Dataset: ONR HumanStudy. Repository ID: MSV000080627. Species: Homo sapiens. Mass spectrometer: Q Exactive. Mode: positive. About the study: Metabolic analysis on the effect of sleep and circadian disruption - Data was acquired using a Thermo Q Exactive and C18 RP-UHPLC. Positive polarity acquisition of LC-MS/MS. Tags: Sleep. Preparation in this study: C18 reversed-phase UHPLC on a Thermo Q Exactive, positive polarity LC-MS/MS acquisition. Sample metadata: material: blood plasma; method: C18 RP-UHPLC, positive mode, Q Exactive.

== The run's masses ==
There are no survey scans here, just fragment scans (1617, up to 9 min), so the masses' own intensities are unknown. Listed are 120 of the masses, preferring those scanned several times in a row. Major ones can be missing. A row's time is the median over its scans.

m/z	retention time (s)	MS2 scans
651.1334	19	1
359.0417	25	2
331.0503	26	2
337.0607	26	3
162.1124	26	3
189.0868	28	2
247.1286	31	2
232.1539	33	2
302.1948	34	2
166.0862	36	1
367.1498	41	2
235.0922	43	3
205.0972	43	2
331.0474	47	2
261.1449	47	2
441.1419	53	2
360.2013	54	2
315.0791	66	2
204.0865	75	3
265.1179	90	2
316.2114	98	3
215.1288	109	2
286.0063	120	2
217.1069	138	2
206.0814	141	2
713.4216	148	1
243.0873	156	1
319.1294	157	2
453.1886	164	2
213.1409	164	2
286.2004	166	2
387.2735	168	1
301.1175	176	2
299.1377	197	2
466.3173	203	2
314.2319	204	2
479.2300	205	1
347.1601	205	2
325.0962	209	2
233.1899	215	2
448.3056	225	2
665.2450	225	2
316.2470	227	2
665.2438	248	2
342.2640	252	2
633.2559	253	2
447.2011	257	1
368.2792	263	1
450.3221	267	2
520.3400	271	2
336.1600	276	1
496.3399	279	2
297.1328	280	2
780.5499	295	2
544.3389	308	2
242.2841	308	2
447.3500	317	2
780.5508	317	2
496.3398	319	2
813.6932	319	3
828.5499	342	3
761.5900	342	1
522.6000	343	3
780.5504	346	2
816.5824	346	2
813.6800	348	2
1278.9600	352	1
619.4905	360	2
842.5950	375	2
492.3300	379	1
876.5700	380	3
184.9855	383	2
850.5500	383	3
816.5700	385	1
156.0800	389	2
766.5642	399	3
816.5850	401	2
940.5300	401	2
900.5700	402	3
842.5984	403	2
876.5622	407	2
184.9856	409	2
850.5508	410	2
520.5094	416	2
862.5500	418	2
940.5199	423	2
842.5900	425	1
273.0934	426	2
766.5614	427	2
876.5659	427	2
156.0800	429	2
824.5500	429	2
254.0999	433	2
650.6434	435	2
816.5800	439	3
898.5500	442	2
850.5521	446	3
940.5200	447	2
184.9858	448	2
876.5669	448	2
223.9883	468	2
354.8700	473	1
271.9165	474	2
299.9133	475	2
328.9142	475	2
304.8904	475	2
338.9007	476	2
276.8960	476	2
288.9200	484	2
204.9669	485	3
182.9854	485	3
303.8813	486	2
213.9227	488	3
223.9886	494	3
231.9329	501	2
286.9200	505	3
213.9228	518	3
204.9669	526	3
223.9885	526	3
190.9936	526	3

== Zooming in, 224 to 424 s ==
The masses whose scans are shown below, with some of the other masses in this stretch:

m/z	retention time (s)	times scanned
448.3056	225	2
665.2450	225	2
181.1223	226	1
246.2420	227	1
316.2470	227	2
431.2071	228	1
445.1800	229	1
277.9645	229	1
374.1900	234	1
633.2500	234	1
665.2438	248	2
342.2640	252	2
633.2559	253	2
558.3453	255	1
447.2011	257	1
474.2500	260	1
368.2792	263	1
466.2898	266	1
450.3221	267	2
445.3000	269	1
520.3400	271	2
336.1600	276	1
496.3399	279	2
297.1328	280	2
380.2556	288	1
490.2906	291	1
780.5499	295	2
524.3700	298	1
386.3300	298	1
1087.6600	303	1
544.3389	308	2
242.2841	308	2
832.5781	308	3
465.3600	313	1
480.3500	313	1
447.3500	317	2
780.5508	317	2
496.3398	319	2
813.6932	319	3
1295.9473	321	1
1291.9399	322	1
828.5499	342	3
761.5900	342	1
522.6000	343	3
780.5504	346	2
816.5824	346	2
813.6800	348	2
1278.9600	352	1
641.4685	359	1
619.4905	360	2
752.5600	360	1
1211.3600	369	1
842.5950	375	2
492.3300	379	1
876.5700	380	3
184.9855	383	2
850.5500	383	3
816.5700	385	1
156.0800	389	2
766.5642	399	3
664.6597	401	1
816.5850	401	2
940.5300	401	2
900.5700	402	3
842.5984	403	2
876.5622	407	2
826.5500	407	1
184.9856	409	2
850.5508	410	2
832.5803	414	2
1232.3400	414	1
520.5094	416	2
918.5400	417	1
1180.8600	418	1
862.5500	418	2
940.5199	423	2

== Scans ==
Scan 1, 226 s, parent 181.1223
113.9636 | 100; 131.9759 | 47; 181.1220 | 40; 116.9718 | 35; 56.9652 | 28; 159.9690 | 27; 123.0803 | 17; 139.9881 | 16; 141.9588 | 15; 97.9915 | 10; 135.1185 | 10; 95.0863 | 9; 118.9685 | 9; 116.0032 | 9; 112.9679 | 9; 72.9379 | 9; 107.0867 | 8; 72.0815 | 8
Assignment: Ion formula C11H17O2+; adduct and structure open. A better scan would help confirm this. Much of the strong signal is not assigned to this ion.

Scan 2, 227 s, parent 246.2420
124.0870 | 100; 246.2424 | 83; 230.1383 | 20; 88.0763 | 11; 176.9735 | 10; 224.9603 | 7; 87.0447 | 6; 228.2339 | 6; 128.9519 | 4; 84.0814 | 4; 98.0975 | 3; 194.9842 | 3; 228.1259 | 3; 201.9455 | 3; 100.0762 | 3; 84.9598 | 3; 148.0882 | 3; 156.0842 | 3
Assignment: Best ion formula, uncertain: C14H32NO2+.

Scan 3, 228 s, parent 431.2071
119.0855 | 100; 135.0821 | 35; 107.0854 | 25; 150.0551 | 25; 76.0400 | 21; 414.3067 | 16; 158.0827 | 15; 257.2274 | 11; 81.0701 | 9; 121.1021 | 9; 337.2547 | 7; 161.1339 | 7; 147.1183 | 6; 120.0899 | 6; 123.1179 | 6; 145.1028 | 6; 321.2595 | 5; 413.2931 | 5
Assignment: Ion formula C24H31O7+; adduct and structure open. A better scan would help confirm this. (p = 0.91).
Peak assignments:
- m/z 81.0701 C6H9+
- m/z 107.0854 C8H11+
- m/z 119.0855 C9H11+
- m/z 121.1021 C9H13+

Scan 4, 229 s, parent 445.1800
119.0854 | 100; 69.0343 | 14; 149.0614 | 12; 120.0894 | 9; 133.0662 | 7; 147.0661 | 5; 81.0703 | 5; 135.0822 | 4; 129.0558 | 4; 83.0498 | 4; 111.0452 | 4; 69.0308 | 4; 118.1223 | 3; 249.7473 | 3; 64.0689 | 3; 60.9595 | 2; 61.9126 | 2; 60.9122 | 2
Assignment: Fragments with one fitting formula: 119.0854 C9H11+, 69.0343 C4H5O+.

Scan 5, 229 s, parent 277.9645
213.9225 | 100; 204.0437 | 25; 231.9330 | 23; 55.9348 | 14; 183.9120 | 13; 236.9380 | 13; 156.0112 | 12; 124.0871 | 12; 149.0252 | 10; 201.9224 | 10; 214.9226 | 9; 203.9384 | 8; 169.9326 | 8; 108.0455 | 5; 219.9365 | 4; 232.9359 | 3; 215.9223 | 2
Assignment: Likely inorganic or metal-containing ion. (p = 0.80)

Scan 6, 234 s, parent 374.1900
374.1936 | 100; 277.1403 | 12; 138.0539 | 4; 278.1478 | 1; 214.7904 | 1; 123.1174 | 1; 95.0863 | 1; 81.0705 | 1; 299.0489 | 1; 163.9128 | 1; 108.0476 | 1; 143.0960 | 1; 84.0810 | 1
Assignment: Fragments with one fitting formula: 123.1174 C9H15+, 95.0863 C7H11+, 84.0810 C5H10N+, 81.0705 C6H9+.

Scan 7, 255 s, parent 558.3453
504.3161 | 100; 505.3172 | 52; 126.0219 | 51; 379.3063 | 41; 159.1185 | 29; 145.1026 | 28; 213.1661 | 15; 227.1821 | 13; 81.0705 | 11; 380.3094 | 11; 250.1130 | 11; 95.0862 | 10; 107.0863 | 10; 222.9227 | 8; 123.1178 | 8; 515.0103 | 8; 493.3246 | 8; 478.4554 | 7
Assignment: Ion C29H52NO7S+, likely [M+H]+ of C29H51NO7S; structure open. (p = 0.82).
Peak assignments:
- m/z 81.0705 C6H9+
- m/z 95.0862 C7H11+
- m/z 107.0863 C8H11+
- m/z 126.0219 C2H8NO3S+
- m/z 213.1661 C13H25S+
- m/z 227.1821 C14H27S+
- m/z 379.3063 C20H43O6+
- m/z 504.3161 C29H46NO4S+ loss of 3 H2O
- m/z 505.3172 C26H49O7S+ loss of C3H3N
Chance of each structure for C29H51NO7S [M+H]+:
- CC(CCCC(C)C1CCC2C3C(O)CC4CC(O)CCC4(C)C3CC(O)C12C)C(=O)NCCS(=O)(=O)O (40%)
- CC(CCCC(C)C1CCC2C3C(O)CC4CC(O)CC(O)C4(C)C3CCC12C)C(=O)NCCS(=O)(=O)O (6%)
- other (54%)

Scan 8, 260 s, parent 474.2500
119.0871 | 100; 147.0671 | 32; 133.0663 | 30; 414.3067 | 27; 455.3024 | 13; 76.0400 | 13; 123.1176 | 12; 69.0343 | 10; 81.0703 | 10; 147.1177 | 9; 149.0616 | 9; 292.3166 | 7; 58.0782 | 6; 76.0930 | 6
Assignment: Fragments with one fitting formula: 147.1177 C11H15+, 123.1176 C9H15+, 81.0703 C6H9+, 76.0400 C2H6NO2+, 69.0343 C4H5O+.

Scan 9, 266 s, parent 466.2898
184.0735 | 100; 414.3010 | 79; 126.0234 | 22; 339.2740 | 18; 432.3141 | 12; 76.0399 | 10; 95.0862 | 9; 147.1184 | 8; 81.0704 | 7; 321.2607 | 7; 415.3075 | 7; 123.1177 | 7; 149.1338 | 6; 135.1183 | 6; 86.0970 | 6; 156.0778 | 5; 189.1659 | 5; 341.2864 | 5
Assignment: Fragments with one fitting formula: 123.1177 C9H15+, 95.0862 C7H11+, 86.0970 C5H12N+, 81.0704 C6H9+, 76.0399 C2H6NO2+.

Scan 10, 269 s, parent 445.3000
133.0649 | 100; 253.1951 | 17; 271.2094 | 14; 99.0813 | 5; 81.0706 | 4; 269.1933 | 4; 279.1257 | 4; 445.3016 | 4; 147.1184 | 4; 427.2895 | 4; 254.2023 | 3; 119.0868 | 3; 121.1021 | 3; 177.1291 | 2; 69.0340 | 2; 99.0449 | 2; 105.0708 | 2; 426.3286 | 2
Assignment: Candidate ion formulas, none certain: C25H41N4OS+ 0.19.

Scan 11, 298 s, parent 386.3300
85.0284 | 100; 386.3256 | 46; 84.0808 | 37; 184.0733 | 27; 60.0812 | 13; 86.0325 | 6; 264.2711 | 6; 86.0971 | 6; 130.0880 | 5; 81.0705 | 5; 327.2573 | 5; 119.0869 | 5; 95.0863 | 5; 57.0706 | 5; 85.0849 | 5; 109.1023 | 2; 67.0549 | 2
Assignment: Fragments with one fitting formula: 95.0863 C7H11+, 86.0971 C5H12N+, 85.0284 C4H5O2+, 84.0808 C5H10N+, 81.0705 C6H9+, 60.0812 C3H10N+, 57.0706 C4H9+. Possible markers: 85.0284 (the acylcarnitine marker), 84.0808 (lysine or pipecolate immonium).

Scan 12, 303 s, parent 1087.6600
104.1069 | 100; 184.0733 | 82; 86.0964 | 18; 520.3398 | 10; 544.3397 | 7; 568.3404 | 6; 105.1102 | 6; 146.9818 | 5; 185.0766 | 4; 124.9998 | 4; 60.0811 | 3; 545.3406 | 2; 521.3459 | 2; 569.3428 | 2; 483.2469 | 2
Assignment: Fragments with one fitting formula: 104.1069 C5H14NO+, 86.0964 C5H12N+. Possible markers: 104.1069 (choline).

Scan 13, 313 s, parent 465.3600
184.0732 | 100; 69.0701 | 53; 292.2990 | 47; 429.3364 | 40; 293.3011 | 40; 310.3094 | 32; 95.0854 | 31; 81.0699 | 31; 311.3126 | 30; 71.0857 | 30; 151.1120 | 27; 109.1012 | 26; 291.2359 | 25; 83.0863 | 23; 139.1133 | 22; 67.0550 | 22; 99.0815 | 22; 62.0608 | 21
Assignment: Fragments with one fitting formula: 151.1120 C10H15O+, 109.1012 C8H13+, 95.0854 C7H11+, 83.0863 C6H11+, 81.0699 C6H9+, 71.0857 C5H11+, 69.0701 C5H9+, 67.0550 C5H7+, 62.0608 C2H8NO+.

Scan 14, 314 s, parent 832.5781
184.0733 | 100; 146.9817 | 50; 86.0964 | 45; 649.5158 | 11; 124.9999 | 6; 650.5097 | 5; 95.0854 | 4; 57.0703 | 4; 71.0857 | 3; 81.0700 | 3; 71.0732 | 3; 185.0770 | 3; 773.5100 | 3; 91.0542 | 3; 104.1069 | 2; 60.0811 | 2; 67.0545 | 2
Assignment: Best ion formula, uncertain: C46H84NNaO8P+. (p = 0.81).
Peak assignments:
- m/z 86.0964 C5H12N+
- m/z 146.9817 C2H5NaO4P+

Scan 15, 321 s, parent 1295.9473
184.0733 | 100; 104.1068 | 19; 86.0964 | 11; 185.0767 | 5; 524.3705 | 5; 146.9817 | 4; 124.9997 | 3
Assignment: Fragments with one fitting formula: 104.1068 C5H14NO+, 86.0964 C5H12N+. Possible markers: 104.1068 (choline).

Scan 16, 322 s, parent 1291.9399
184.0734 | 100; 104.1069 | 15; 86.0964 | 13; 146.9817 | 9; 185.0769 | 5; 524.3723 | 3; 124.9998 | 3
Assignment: Fragments with one fitting formula: 104.1069 C5H14NO+, 86.0964 C5H12N+.

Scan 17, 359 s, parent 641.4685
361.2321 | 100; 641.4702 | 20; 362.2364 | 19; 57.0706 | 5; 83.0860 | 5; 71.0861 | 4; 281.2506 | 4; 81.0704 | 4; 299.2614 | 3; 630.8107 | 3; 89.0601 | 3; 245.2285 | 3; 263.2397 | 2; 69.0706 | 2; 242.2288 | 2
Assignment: Fragments with one fitting formula: 83.0860 C6H11+, 57.0706 C4H9+.

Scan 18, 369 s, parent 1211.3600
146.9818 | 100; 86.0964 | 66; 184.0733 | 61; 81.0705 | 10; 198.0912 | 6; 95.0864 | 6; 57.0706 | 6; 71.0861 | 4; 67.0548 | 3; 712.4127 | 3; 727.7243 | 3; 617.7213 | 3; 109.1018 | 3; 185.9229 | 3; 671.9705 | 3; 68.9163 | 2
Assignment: Fragments with one fitting formula: 95.0864 C7H11+, 86.0964 C5H12N+, 81.0705 C6H9+, 57.0706 C4H9+.

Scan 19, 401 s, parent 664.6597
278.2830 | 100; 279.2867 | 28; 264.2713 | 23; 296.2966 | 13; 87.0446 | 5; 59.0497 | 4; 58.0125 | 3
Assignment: Candidate ion formulas, none certain: C43H86NO3+ 0.35.

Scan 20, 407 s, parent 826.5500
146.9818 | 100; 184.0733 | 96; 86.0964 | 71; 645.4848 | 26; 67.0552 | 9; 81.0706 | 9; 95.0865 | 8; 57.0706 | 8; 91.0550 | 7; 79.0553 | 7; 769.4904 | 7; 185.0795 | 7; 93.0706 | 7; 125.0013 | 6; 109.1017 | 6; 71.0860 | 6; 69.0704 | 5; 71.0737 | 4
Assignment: Fragments with one fitting formula: 109.1017 C8H13+, 95.0865 C7H11+, 93.0706 C7H9+, 91.0550 C7H7+, 86.0964 C5H12N+, 81.0706 C6H9+, 71.0860 C5H11+, 67.0552 C5H7+, 57.0706 C4H9+.

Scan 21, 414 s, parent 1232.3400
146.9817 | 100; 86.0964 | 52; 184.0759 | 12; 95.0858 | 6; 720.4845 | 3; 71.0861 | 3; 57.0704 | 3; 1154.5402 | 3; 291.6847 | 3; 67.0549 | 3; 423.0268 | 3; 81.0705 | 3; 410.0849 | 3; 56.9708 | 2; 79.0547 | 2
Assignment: Fragments with one fitting formula: 95.0858 C7H11+, 86.0964 C5H12N+.

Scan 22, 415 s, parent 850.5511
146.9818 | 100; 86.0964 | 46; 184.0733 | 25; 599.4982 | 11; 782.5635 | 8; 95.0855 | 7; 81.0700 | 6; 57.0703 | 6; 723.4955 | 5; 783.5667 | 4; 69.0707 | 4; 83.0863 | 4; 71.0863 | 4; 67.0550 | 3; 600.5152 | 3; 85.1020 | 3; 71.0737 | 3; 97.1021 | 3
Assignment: Fragments with one fitting formula: 95.0855 C7H11+, 86.0964 C5H12N+, 81.0700 C6H9+, 57.0703 C4H9+.

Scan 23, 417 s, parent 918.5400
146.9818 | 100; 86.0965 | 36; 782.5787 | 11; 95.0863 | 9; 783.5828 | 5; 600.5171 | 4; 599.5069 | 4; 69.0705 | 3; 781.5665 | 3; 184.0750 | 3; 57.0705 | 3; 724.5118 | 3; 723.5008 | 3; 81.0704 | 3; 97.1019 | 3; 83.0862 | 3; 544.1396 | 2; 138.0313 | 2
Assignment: Fragments with one fitting formula: 95.0863 C7H11+, 86.0965 C5H12N+.

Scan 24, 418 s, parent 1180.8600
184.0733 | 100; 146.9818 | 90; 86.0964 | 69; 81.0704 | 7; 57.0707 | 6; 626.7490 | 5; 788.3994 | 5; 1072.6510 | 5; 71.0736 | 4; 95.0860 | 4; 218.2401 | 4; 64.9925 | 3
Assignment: Fragments with one fitting formula: 86.0964 C5H12N+, 81.0704 C6H9+, 57.0707 C4H9+.

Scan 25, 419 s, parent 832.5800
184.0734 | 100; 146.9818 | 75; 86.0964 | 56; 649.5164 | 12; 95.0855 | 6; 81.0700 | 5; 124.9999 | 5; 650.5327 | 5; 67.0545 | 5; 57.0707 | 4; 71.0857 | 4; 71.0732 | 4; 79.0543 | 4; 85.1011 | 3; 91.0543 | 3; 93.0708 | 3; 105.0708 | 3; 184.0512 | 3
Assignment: Best ion formula, uncertain: C46H84NNaO8P+. (p = 0.81).
Peak assignments:
- m/z 57.0707 C4H9+
- m/z 67.0545 C5H7+
- m/z 71.0857 C5H11+
- m/z 81.0700 C6H9+
- m/z 86.0964 C5H12N+
- m/z 95.0855 C7H11+
- m/z 146.9818 C2H5NaO4P+

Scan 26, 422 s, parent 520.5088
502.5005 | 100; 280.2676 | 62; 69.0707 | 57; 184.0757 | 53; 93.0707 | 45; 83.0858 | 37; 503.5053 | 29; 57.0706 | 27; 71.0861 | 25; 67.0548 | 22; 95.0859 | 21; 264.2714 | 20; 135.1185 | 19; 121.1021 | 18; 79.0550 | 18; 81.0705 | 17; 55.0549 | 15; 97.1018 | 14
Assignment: Precursor loses H2O to 502.5005. Fragments with one fitting formula: 121.1021 C9H13+, 97.1018 C7H13+, 95.0859 C7H11+, 93.0707 C7H9+, 83.0858 C6H11+, 81.0705 C6H9+, 79.0550 C6H7+, 71.0861 C5H11+, 69.0707 C5H9+, 67.0548 C5H7+, 57.0706 C4H9+, 55.0549 C4H7+.

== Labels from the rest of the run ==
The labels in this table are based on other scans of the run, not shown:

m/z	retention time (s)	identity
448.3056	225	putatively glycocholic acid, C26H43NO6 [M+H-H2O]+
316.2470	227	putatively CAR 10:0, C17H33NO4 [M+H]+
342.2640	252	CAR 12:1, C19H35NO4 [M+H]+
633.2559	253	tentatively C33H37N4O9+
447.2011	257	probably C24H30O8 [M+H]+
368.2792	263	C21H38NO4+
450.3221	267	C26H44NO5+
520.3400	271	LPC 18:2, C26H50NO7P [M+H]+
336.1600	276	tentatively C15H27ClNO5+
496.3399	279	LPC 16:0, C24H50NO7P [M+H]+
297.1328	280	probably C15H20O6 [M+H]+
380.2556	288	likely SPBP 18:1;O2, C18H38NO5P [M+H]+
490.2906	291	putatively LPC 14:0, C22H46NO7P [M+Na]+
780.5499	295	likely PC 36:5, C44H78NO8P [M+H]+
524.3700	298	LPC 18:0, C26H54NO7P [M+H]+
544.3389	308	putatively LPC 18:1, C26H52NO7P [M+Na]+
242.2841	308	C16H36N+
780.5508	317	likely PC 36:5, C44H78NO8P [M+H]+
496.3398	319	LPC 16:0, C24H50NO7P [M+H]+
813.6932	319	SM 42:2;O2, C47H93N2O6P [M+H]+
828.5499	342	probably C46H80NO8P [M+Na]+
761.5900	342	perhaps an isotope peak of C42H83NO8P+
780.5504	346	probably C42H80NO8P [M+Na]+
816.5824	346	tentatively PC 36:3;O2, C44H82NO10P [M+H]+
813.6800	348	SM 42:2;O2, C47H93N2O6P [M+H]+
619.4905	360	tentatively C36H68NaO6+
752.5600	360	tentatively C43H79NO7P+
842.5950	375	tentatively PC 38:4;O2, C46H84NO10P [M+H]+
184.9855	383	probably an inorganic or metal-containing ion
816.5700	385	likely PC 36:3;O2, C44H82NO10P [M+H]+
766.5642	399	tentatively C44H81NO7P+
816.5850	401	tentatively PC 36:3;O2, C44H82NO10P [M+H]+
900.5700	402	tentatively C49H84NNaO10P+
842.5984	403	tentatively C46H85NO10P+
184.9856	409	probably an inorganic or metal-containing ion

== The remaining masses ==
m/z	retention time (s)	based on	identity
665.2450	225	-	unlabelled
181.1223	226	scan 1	probably C11H17O2+ (the spectrum may be mixed)
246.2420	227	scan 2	tentatively C14H32NO2+
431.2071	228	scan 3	probably C24H31O7+
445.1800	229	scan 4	unlabelled
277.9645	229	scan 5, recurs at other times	probably an inorganic or metal-containing ion (perhaps background, or a peak's tail)
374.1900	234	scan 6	unlabelled
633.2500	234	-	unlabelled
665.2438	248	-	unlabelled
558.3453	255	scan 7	probably C29H51NO7S [M+H]+
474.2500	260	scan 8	unlabelled
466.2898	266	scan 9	unlabelled
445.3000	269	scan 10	unlabelled
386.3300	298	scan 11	unlabelled
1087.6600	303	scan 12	unlabelled
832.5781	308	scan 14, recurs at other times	tentatively C46H84NNaO8P+ (perhaps background, or a peak's tail)
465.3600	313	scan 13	unlabelled
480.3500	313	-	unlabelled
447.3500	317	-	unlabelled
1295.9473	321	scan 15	unlabelled
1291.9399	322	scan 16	unlabelled
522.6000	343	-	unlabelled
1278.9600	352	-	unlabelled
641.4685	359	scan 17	unlabelled
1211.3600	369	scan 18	unlabelled
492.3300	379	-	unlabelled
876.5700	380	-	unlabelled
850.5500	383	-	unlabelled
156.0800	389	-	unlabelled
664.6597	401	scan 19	unlabelled
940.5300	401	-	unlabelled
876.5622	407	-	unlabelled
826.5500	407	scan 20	unlabelled
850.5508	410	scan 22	unlabelled
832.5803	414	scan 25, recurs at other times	tentatively C46H84NNaO8P+ (perhaps background, or a peak's tail)
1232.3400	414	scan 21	unlabelled
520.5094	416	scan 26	unlabelled
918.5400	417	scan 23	unlabelled
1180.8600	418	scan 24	unlabelled
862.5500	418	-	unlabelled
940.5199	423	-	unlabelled